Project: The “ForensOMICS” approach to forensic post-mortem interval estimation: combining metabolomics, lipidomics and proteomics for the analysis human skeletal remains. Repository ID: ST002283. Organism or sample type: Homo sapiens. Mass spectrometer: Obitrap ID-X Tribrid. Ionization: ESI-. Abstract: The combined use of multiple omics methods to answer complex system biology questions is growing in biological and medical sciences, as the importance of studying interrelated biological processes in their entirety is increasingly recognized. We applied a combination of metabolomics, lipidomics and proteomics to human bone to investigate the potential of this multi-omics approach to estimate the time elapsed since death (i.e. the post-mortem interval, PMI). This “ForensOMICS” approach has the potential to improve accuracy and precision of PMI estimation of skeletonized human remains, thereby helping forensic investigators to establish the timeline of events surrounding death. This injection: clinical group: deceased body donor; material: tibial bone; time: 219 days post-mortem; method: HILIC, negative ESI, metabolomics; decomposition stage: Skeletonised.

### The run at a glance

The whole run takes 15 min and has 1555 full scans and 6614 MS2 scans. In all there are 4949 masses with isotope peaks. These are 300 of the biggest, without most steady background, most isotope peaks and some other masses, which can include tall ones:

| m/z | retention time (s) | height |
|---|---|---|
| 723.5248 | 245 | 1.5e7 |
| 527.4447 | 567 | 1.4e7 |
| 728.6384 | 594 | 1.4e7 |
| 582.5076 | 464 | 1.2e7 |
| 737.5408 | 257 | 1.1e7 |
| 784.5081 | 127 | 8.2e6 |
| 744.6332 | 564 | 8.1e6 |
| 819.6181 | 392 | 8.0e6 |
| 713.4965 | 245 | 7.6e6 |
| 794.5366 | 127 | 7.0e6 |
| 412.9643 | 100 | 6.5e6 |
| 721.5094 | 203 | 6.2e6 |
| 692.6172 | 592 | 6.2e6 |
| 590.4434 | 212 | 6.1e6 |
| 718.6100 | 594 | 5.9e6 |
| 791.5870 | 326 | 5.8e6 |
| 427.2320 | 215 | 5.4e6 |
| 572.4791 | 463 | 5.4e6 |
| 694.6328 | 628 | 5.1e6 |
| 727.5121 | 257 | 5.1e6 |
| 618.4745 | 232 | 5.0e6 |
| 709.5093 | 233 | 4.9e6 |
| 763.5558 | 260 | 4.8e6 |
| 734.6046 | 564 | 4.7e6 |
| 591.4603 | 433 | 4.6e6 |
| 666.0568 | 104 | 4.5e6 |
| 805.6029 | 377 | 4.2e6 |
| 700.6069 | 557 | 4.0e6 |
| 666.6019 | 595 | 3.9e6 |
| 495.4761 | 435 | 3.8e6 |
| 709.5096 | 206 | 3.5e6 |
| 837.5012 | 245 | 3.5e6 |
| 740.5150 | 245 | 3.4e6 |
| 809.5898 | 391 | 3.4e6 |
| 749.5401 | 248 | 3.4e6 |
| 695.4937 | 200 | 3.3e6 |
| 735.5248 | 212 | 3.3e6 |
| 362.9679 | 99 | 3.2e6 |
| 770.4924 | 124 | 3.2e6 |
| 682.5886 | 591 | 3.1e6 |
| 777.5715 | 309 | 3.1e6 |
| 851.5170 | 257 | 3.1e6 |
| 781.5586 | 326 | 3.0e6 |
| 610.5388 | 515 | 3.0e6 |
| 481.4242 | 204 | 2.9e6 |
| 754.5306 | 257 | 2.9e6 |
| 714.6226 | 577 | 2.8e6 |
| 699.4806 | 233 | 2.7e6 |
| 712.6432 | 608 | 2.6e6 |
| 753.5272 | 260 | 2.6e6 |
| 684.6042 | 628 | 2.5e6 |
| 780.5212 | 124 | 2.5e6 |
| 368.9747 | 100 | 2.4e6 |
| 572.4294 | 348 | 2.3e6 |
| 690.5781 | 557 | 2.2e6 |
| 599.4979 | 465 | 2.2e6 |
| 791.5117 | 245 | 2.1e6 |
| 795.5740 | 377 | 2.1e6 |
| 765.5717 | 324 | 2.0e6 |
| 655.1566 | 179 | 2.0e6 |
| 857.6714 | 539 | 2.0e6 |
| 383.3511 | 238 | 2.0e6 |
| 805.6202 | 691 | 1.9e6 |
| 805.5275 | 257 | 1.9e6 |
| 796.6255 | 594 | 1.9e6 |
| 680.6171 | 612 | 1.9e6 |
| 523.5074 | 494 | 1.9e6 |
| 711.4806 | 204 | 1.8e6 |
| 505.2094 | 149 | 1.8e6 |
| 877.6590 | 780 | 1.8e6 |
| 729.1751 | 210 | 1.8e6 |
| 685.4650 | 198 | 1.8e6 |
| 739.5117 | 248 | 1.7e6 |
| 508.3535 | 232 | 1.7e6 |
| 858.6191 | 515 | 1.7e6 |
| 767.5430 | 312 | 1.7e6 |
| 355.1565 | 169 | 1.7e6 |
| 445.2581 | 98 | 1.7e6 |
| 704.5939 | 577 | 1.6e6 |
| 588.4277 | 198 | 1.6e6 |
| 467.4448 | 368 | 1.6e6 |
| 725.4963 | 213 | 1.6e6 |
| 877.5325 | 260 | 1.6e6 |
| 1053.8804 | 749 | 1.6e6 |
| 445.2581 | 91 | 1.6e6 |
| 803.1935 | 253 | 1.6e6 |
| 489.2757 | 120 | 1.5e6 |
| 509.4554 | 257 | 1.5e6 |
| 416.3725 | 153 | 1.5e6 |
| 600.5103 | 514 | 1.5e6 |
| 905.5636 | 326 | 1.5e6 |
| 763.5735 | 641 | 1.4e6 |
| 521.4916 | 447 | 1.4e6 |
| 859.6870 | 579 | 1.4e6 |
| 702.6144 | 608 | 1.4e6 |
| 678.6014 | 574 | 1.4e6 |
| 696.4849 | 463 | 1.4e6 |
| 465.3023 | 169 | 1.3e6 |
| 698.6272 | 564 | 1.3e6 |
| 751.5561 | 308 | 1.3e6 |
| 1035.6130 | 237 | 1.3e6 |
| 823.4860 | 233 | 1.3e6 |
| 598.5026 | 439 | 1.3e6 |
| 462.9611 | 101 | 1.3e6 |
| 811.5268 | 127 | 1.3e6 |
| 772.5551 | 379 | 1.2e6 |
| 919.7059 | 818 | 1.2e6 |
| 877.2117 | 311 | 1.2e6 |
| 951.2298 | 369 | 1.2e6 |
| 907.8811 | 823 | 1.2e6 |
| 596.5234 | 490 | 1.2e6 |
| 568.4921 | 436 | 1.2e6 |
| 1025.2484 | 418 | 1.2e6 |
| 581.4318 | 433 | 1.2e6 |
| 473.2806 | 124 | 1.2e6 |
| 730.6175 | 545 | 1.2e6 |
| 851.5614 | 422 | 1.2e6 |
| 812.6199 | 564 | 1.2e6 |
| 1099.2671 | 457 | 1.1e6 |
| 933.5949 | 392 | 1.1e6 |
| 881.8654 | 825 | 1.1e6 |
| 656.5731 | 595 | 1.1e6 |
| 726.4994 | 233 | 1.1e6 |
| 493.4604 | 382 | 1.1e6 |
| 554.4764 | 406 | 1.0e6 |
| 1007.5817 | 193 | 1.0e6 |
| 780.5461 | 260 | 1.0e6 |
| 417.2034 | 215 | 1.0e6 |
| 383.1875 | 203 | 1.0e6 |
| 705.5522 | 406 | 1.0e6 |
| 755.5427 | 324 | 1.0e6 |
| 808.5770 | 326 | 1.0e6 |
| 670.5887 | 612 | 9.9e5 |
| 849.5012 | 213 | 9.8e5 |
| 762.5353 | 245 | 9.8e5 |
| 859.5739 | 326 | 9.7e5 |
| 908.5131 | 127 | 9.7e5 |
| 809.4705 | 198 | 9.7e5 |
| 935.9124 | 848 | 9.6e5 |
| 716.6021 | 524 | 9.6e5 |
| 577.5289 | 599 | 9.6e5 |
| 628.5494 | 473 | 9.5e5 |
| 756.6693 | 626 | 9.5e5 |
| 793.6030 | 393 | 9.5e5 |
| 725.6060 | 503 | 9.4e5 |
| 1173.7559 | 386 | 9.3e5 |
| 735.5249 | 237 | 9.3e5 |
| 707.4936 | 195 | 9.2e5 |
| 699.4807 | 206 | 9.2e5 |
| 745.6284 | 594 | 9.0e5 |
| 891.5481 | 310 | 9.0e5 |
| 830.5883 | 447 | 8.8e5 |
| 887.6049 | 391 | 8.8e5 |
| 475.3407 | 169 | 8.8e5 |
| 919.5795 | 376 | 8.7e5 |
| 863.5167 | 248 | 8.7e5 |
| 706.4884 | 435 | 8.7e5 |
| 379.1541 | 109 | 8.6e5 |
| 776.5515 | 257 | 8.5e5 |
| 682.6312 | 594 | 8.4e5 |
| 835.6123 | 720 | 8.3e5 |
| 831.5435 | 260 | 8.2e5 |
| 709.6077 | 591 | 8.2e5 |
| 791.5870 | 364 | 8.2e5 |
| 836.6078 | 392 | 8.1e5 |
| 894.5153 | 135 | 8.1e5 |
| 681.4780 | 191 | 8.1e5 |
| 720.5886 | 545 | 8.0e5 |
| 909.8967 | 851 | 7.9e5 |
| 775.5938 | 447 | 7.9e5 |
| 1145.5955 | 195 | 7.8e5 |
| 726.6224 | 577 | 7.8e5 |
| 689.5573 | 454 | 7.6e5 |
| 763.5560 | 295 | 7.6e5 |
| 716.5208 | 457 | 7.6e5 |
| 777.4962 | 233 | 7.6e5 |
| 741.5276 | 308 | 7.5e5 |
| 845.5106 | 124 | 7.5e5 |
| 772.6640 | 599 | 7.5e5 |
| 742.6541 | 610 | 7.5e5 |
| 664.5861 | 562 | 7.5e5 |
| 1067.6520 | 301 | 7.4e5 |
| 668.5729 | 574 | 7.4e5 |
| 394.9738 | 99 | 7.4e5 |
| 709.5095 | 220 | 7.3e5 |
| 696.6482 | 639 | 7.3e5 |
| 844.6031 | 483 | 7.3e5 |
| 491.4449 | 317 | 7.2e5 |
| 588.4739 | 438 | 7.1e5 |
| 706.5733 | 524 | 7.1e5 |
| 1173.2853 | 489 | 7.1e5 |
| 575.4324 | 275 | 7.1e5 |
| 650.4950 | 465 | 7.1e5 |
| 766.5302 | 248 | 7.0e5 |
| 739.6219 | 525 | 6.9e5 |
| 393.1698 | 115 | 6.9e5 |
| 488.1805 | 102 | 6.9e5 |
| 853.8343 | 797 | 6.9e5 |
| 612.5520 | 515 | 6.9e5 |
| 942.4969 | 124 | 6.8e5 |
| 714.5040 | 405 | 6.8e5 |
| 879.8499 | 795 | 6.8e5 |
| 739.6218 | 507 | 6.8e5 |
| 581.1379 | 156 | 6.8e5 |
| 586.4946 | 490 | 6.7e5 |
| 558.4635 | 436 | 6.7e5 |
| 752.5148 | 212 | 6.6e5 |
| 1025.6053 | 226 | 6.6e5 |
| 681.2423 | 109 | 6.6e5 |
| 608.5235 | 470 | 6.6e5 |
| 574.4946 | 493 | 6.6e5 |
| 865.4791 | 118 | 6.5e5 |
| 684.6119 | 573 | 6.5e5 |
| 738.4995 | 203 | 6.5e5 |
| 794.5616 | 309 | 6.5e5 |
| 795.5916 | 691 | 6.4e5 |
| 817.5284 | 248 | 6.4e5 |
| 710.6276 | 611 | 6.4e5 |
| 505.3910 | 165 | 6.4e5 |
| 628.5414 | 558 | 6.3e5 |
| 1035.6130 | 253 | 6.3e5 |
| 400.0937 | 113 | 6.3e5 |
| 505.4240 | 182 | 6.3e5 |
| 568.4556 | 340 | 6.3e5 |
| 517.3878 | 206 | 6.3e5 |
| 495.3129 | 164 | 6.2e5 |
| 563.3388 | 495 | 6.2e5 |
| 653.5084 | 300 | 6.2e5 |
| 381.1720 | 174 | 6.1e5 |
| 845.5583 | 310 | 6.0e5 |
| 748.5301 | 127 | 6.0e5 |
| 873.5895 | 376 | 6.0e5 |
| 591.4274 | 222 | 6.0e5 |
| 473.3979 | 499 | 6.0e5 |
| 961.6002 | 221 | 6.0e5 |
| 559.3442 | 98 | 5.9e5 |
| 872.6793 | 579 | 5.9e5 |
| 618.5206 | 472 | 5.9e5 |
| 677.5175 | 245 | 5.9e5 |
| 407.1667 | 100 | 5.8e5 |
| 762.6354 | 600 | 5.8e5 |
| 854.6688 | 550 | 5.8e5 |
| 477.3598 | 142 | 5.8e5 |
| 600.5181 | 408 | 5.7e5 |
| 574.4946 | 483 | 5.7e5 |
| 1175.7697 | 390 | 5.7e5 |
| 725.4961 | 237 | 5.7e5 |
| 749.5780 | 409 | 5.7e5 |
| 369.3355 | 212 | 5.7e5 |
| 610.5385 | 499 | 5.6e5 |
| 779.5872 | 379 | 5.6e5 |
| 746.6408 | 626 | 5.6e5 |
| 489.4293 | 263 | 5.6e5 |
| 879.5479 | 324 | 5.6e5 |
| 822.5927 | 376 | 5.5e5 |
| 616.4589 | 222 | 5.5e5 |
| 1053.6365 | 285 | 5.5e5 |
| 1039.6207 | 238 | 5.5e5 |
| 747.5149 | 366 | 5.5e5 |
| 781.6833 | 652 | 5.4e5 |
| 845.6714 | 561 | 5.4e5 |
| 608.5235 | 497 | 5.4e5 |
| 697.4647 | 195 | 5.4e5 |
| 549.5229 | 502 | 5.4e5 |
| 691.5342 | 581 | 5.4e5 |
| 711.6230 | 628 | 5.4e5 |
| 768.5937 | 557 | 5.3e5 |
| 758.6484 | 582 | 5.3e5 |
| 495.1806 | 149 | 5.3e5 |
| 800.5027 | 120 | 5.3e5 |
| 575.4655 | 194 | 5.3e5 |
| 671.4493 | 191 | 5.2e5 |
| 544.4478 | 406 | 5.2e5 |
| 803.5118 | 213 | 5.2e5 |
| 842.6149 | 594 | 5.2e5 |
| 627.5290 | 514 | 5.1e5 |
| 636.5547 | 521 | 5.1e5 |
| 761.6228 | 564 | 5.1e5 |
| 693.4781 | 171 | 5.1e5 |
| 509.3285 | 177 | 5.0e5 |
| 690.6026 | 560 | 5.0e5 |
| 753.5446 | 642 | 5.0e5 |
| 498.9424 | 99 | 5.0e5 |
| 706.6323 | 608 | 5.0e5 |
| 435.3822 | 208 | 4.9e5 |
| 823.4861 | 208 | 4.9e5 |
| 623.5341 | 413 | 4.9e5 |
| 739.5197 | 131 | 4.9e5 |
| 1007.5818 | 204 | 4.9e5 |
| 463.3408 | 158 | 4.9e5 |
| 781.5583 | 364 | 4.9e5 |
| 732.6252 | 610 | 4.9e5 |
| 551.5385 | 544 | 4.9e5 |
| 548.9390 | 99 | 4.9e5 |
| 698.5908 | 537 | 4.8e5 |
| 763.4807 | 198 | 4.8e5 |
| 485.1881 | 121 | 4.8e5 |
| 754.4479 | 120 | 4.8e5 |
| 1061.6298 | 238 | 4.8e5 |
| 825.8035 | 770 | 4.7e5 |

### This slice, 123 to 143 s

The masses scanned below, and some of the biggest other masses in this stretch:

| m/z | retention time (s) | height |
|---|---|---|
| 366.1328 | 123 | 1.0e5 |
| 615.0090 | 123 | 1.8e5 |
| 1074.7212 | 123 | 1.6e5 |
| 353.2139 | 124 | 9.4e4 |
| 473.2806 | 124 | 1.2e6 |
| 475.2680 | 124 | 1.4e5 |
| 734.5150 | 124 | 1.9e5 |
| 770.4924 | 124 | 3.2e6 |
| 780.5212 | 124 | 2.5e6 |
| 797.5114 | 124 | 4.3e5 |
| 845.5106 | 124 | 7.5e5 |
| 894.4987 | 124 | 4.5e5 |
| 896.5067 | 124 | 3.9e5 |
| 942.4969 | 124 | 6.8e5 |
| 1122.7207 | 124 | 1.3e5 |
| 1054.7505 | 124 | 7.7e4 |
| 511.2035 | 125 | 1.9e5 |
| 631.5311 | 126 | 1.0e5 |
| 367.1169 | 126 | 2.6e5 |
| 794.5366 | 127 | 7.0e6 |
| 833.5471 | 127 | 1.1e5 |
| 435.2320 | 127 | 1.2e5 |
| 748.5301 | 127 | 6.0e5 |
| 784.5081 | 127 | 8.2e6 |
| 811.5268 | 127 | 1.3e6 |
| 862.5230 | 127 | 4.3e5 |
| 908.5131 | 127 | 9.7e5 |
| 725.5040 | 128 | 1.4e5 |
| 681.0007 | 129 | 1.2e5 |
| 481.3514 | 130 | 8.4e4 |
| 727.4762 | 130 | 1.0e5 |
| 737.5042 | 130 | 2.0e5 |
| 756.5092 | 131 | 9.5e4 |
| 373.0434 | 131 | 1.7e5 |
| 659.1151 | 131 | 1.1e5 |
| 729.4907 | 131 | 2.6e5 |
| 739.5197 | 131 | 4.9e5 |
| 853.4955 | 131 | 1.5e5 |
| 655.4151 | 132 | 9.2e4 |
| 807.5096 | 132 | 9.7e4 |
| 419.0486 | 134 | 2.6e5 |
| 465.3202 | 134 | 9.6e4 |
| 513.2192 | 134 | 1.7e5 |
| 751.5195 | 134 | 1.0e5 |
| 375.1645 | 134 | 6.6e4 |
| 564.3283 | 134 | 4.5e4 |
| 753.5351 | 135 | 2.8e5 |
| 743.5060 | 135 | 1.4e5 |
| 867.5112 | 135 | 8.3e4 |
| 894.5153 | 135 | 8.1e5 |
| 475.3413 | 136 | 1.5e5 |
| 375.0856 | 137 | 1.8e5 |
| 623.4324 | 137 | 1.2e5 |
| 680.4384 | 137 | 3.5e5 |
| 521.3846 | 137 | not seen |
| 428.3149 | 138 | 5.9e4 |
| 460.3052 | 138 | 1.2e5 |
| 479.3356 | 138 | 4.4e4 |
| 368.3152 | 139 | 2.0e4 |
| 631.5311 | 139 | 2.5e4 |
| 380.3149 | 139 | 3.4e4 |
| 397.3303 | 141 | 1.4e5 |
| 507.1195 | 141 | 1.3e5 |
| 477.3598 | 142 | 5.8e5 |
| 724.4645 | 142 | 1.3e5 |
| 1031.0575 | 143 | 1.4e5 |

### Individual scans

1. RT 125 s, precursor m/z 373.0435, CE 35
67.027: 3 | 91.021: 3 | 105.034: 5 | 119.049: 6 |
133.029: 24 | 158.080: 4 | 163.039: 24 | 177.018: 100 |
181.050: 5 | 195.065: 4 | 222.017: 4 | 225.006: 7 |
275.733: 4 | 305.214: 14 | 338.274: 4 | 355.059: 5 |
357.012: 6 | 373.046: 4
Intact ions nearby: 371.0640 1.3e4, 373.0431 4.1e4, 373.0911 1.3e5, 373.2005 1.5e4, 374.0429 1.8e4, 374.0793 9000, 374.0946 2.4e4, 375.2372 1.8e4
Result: Tentative formulas, best first: C16H13N4O3S2-, score 0.20. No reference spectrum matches. The spectrum may be mixed.

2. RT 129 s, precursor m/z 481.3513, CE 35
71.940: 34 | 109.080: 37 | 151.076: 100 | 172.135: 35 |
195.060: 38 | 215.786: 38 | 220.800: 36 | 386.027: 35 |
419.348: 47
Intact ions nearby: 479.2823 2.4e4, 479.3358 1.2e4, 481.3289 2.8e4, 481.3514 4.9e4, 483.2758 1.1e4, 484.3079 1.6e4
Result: Composition C28H49O6-; not identified further. This scan alone may not settle the call.

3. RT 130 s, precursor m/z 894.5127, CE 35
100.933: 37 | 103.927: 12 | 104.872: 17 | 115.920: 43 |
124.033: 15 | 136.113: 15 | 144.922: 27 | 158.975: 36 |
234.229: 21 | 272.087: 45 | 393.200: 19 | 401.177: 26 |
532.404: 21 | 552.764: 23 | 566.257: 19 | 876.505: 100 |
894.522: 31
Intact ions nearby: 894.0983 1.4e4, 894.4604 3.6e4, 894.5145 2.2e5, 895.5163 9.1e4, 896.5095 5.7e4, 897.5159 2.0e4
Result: Composition C41H71F3N7O11-; not identified further. This ion alone may not settle the call.
Annotated peaks: 234.229 C10H28N5O- | 876.505 C41H69F3N7O10- (H2O lost) | 894.522 precursor

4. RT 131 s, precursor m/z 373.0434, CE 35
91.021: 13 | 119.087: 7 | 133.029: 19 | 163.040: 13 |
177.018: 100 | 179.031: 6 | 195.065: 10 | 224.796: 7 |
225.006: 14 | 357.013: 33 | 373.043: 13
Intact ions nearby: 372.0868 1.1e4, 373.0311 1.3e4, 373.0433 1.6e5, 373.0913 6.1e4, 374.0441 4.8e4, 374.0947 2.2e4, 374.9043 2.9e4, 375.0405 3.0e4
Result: Tentative formulas, best first: C16H13N4O3S2-, score 0.30. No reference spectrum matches.

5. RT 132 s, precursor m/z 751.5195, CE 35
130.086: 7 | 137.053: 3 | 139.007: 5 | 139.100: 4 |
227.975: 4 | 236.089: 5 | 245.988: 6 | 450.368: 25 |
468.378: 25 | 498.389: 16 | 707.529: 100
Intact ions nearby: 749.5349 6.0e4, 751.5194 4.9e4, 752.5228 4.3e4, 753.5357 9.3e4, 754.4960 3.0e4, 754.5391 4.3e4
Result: Precursor loses CO2 to 707.529. Tentative formulas, best first: C38H76N2O10P-, score 0.13. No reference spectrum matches.

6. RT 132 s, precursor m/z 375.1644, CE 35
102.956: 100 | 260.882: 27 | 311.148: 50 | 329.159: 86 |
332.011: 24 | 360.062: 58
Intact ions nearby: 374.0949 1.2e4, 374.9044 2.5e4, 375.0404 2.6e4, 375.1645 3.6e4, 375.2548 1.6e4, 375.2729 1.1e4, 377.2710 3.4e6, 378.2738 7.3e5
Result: Best ion formula, uncertain: C17H27O9-. This scan alone may not settle the call. Much of the strong signal is not assigned to this ion. The spectrum may be mixed.

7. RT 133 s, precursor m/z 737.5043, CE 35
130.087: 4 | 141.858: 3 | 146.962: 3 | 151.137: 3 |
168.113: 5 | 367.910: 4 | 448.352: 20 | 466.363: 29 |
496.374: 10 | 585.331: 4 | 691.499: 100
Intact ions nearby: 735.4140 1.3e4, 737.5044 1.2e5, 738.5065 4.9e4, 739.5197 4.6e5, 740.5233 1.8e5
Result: Precursor loses CH2O2 to 691.499. Tentative formulas, best first: C39H69N4O9-, score 0.09. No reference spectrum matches.

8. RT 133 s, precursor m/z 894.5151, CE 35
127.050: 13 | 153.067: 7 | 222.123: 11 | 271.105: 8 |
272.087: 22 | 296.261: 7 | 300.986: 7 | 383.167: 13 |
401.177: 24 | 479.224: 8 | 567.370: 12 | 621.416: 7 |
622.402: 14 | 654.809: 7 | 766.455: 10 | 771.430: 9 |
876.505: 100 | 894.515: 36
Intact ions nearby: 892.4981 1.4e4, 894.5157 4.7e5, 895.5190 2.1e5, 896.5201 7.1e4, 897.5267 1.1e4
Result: Best ion formula, uncertain: C43H72N7O13-.
Chance of each structure for C43H73N7O13 [M-H]-: Verucopeptin, CCC(C)CC(C)CC(C)C=C(C)C1OC(O)(C(C)(O)C(=O)NC2C(=O)N3NCCCC3C(=O)N(O)CC(=O)N(C)CC(=O)NCC(=O)N(C)CC(=O)OC2C(C)C)CCC1OC, p=0.27 | other, p=0.73
Annotated peaks: 127.050 C5H7N2O2- | 153.067 C7H9N2O2- | 222.123 C11H16N3O2- | 296.261 C18H34NO2- | 876.505 C43H70N7O12- (H2O lost) | 894.515 precursor

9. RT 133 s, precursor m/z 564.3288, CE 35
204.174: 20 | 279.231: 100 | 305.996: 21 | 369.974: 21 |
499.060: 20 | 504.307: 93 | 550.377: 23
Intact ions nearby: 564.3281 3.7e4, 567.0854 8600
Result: Level 3: LPC 18:2 | C26H50NO7P | [M+HCOO]-.
Annotated peaks: 204.174 C14H22N- | 279.231 C18H31O2- | 504.307 C25H47NO7P- (C2H4O2 lost)

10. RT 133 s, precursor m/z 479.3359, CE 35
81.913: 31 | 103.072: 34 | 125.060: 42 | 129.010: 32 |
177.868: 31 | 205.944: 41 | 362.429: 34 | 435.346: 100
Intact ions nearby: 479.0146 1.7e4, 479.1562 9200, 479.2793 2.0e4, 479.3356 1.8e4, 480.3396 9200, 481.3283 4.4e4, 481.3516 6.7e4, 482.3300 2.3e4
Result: Best ion formula, uncertain: C28H47O6-. This scan alone may not settle the call. The spectrum may be mixed.

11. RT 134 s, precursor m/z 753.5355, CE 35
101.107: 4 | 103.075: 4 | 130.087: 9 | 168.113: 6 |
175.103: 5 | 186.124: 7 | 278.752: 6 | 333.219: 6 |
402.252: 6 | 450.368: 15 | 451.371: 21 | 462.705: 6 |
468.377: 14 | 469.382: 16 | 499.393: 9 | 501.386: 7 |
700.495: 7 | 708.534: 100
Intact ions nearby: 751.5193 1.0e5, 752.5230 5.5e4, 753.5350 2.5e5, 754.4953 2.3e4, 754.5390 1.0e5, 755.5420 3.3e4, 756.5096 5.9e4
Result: Best ion formula, uncertain: C40H73N4O9-. This scan alone may not settle the call.
Annotated peaks: 130.087 C6H12NO2- | 168.113 C8H14N3O- | 186.124 C8H16N3O2- | 402.252 C26H32N3O- | 450.368 C26H48N3O3- | 451.371 C23H51N2O6- | 468.377 C26H50N3O4- | 469.382 C30H49N2O2- | 499.393 C31H51N2O3- | 501.386 C27H53N2O6-

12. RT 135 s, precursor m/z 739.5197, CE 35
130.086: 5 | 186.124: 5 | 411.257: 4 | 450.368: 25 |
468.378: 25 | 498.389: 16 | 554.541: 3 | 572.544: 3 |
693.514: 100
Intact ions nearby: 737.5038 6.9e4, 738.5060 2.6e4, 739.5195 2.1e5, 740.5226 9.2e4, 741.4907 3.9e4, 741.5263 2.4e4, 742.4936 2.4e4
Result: Composition C39H71N4O9-; not identified further.
Annotated peaks: 130.086 C6H12NO2- | 186.124 C8H16N3O2- | 450.368 C26H48N3O3- | 693.514 C38H69N4O7- (CH2O2 lost)

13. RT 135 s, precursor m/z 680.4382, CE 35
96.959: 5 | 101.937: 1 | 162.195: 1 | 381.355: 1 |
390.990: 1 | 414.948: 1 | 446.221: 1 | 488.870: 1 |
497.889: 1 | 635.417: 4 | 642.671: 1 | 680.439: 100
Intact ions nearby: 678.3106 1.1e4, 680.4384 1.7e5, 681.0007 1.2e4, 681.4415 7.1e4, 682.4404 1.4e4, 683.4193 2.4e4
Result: Precursor loses CH3NO to 635.417. Tentative formulas, best first: C34H66NO10S-, score 0.24. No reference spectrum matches.

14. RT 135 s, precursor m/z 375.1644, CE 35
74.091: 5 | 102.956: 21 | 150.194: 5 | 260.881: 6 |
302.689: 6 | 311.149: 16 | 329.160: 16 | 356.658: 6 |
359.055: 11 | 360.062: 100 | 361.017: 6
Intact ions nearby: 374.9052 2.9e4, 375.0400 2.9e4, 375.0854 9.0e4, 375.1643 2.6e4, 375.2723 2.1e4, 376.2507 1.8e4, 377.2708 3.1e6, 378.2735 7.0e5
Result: Best ion formula, uncertain: C17H27O9-. This scan alone may not settle the call. The spectrum may be mixed.

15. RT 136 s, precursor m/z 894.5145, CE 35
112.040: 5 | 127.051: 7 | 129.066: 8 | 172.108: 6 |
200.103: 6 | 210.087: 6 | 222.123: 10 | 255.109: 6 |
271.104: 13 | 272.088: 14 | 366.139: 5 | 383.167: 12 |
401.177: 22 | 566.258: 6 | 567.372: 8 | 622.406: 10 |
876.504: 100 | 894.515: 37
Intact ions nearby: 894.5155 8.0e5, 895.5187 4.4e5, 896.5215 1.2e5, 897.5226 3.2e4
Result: Best ion formula, uncertain: C43H72N7O13-.
Chance of each structure for C43H73N7O13 [M-H]-: Verucopeptin, CCC(C)CC(C)CC(C)C=C(C)C1OC(O)(C(C)(O)C(=O)NC2C(=O)N3NCCCC3C(=O)N(O)CC(=O)N(C)CC(=O)NCC(=O)N(C)CC(=O)OC2C(C)C)CCC1OC, p=0.27 | other, p=0.73
Annotated peaks: 112.040 C5H6NO2- | 127.051 C5H7N2O2- | 129.066 C5H9N2O2- | 172.108 C7H14N3O2- | 200.103 C8H14N3O3- | 210.087 C9H12N3O3- | 222.123 C11H16N3O2- | 876.504 C43H70N7O12- (H2O lost) | 894.515 precursor

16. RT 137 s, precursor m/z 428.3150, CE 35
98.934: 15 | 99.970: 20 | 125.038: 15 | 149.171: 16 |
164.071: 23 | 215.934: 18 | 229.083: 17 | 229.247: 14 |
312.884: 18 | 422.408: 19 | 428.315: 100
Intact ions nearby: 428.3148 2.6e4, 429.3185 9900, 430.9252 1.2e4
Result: Composition C27H42NO3-; not identified further. This scan alone may not settle the call.

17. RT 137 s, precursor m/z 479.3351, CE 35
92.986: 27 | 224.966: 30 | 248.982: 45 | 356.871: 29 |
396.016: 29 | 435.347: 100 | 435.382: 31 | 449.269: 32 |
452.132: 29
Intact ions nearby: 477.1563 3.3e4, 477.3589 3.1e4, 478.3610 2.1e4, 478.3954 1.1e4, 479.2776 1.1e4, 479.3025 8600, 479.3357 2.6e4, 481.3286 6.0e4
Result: Best ion formula, uncertain: C28H47O6-. This scan alone may not settle the call.

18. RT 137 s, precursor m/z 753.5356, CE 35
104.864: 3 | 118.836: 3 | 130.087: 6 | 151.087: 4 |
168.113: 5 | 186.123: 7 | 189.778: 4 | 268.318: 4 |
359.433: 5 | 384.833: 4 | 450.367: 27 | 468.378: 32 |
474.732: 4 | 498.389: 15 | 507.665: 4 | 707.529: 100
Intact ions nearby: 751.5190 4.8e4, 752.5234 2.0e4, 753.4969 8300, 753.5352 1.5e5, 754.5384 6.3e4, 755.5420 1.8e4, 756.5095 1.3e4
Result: Best ion formula, uncertain: C40H73N4O9-.
Annotated peaks: 130.087 C6H12NO2- | 151.087 C8H11N2O- | 168.113 C8H14N3O- | 186.123 C8H16N3O2- | 450.367 C26H48N3O3- | 707.529 C39H71N4O7- (CH2O2 lost)

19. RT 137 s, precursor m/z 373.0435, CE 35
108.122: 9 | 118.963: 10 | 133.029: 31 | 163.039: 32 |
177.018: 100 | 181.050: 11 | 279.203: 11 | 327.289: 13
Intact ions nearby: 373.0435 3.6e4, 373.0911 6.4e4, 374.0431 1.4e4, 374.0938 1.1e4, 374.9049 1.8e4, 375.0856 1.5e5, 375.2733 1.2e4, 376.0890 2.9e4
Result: Tentative formulas, best first: C16H13N4O3S2-, score 0.16. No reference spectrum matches. The spectrum may be mixed.

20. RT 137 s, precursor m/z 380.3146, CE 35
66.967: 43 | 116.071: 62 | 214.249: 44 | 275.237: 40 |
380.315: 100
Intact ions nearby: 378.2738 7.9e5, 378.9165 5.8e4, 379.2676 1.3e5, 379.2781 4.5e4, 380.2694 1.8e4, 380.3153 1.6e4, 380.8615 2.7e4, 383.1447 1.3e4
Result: Likely formula C23H43NO3 ([M-H]-, ion C23H42NO3-). This scan alone may not settle the call. The spectrum may be mixed.
Annotated peaks: 116.071 C5H10NO2- | 275.237 C19H31O- | 380.315 precursor

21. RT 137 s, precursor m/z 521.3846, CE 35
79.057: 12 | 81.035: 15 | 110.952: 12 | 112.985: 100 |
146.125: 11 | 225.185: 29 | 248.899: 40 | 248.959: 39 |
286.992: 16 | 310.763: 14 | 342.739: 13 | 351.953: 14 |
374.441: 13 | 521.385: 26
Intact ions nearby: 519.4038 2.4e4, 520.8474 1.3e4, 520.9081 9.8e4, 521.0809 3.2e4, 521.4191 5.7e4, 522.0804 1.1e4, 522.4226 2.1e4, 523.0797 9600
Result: Best ion formula, uncertain: C31H53O6-. This ion alone may not settle the call. Much of the strong signal is not assigned to this ion.

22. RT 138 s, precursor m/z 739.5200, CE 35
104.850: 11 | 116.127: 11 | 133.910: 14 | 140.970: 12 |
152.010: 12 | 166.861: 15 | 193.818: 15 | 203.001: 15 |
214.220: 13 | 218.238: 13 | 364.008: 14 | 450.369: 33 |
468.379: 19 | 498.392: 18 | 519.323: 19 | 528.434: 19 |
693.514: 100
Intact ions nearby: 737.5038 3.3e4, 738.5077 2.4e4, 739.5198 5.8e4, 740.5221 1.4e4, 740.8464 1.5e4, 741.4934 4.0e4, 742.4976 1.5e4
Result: Composition C39H71N4O9-; not identified further. Likely class: Peptidomimetics. This scan alone may not settle the call.
Annotated peaks: 450.369 C26H48N3O3- | 519.323 C25H47N2O9- | 693.514 C38H69N4O7- (CH2O2 lost)

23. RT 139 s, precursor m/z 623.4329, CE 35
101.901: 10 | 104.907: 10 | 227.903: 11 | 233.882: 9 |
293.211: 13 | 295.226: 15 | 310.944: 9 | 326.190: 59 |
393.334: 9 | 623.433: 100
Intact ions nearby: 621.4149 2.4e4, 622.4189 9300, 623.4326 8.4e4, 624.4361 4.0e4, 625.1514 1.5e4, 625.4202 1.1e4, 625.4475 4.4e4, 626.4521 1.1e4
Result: Tentative formulas, best first: C39H59O6-, score 0.14. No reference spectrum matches.

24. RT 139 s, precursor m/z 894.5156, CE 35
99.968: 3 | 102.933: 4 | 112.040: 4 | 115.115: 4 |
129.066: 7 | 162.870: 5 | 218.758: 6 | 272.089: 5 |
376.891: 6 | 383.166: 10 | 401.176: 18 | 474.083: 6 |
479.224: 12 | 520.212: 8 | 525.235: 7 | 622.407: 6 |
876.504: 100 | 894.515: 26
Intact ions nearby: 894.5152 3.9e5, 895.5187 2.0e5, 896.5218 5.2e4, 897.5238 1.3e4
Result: Best ion formula, uncertain: C43H72N7O13-.
Chance of each structure for C43H73N7O13 [M-H]-: Verucopeptin, CCC(C)CC(C)CC(C)C=C(C)C1OC(O)(C(C)(O)C(=O)NC2C(=O)N3NCCCC3C(=O)N(O)CC(=O)N(C)CC(=O)NCC(=O)N(C)CC(=O)OC2C(C)C)CCC1OC, p=0.27 | other, p=0.73
Annotated peaks: 112.040 C5H6NO2- | 129.066 C5H9N2O2- | 876.504 C43H70N7O12- (H2O lost) | 894.515 precursor

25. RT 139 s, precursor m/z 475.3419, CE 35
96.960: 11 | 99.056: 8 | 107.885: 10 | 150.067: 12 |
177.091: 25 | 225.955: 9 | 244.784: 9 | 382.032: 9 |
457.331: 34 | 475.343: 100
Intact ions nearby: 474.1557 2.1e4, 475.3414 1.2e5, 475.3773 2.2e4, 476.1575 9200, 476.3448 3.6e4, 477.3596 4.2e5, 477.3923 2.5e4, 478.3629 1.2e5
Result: Best ion formula, uncertain: C29H47O5-.
Chance of each structure for C29H48O5 [M-H]-: CC1=C(C)C(=O)C(CCC(C)(O)CCCC(C)CCCC(C)CCCC(C)C(=O)O)=C(C)C1=O, p=0.16 | other, p=0.84
Annotated peaks: 177.091 C11H13O2- | 457.331 C29H45O4- (H2O lost) | 475.343 precursor

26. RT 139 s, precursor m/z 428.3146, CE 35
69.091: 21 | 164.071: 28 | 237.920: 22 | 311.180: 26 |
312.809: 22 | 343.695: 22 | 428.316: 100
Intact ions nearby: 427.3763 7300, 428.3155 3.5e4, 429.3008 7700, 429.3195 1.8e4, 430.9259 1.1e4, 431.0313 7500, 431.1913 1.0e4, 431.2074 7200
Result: Composition C27H42NO3-; not identified further. This scan alone may not settle the call.

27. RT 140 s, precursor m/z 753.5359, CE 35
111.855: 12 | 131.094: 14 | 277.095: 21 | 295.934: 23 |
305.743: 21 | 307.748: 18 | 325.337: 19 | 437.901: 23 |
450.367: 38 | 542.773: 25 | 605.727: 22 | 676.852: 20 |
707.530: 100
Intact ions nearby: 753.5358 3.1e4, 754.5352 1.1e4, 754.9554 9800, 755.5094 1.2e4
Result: Best ion formula, uncertain: C40H73N4O9-. This scan alone may not settle the call.
Annotated peaks: 450.367 C26H48N3O3- | 707.530 C39H71N4O7- (CH2O2 lost)

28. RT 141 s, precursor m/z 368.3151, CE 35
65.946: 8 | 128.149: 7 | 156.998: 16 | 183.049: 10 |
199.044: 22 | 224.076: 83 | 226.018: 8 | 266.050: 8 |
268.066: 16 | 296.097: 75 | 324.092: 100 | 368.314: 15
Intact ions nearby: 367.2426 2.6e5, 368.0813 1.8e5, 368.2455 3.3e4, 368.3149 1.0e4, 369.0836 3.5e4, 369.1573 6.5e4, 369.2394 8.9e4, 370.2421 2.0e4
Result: Composition C22H42NO3-; not identified further. This scan alone may not settle the call. Much of the strong signal is not assigned to this ion. The spectrum may be mixed.

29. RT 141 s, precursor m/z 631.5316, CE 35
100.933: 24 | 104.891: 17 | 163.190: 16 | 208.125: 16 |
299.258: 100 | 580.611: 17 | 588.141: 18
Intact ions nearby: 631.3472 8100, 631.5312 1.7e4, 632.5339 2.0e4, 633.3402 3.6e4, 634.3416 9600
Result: Formula: undetermined. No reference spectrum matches.

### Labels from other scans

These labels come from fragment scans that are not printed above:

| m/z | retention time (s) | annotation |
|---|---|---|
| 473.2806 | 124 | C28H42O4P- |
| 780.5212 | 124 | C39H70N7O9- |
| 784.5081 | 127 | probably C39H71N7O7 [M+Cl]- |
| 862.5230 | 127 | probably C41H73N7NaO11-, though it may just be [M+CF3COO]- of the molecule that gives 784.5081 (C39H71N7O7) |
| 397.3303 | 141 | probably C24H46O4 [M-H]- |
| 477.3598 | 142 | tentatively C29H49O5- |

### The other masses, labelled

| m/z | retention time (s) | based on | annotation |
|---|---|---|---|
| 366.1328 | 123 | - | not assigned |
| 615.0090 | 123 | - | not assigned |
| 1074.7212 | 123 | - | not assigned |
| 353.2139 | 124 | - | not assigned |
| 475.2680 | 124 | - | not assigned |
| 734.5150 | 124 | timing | probably [M-H]- of the molecule that gives 780.5212 (C38H69N7O7) |
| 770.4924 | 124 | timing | probably [M+Cl]- of the molecule that gives 780.5212 (C38H69N7O7) |
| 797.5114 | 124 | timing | probably [M+NO3]- of the molecule that gives 780.5212 (C38H69N7O7) |
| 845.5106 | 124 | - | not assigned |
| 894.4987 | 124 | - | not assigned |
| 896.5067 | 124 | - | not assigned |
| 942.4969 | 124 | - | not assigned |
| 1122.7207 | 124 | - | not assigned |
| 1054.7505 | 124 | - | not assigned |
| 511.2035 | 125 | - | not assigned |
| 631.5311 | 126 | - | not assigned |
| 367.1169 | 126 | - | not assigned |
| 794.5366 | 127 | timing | probably [M+HCOO]- of the molecule that gives 784.5081 (C39H71N7O7) |
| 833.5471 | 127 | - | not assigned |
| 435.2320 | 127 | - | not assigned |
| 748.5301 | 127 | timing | probably [M-H]- of the molecule that gives 784.5081 (C39H71N7O7) |
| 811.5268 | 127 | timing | probably [M+NO3]- of the molecule that gives 784.5081 (C39H71N7O7) |
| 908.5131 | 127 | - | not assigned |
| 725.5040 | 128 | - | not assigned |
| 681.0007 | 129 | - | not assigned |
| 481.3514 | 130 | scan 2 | probably C28H49O6- |
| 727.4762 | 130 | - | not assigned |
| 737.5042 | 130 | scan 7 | not assigned |
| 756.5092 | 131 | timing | probably [M+NO3]- of the molecule that gives 739.5197 (C38H70N4O7) |
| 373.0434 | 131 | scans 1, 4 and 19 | not assigned |
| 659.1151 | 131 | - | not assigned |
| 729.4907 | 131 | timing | probably [M+Cl]- of the molecule that gives 739.5197 (C38H70N4O7) |
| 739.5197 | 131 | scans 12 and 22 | C39H71N4O9-, which with 729.4907, 756.5092 and 807.5096 fits [M+HCOO]- of C38H70N4O7 |
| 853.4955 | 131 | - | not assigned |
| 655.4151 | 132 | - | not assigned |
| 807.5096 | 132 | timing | probably [M+HCOO+HCOONa]- of the molecule that gives 739.5197 (C38H70N4O7) |
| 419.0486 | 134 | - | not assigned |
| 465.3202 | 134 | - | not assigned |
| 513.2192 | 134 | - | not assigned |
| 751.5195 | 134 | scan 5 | not assigned |
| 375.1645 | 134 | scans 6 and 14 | tentatively C17H27O9- (the spectrum may be mixed) |
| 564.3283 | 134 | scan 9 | LPC 18:2, C26H50NO7P [M+HCOO]- |
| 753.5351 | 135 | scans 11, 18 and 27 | tentatively C40H73N4O9- |
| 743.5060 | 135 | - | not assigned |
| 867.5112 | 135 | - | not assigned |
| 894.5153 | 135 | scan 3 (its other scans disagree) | probably C41H71F3N7O11- |
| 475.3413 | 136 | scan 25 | tentatively C29H47O5- |
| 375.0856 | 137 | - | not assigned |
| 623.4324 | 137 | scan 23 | not assigned |
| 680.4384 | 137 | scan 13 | not assigned |
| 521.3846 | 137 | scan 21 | tentatively C31H53O6- (the spectrum may be mixed) (not in the survey scan, so doubtful) |
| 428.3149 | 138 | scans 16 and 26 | probably C27H42NO3- |
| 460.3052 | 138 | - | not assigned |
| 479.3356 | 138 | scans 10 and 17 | tentatively C28H47O6- (the spectrum may be mixed) |
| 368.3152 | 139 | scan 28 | probably C22H42NO3- (the spectrum may be mixed) |
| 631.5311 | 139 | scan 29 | not assigned |
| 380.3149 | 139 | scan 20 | probably C23H43NO3 [M-H]- (the spectrum may be mixed) |
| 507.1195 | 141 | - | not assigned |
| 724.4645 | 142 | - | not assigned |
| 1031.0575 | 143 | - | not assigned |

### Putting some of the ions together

- At 124 s, 4 masses probably come from one molecule, C38H69N7O7: 780.5212 [M+HCOO]-, 734.5150 [M-H]-, 770.4924 [M+Cl]- and 797.5114 [M+NO3]-.
- At 127 s, 4 masses probably come from one molecule, C39H71N7O7: 784.5081 [M+Cl]-, 748.5301 [M-H]-, 794.5366 [M+HCOO]- and 811.5268 [M+NO3]-.
- At 131 s, 4 masses probably come from one molecule, C38H70N4O7: 739.5197 [M+HCOO]-, 729.4907 [M+Cl]-, 756.5092 [M+NO3]- and 807.5096 [M+HCOO+HCOONa]-.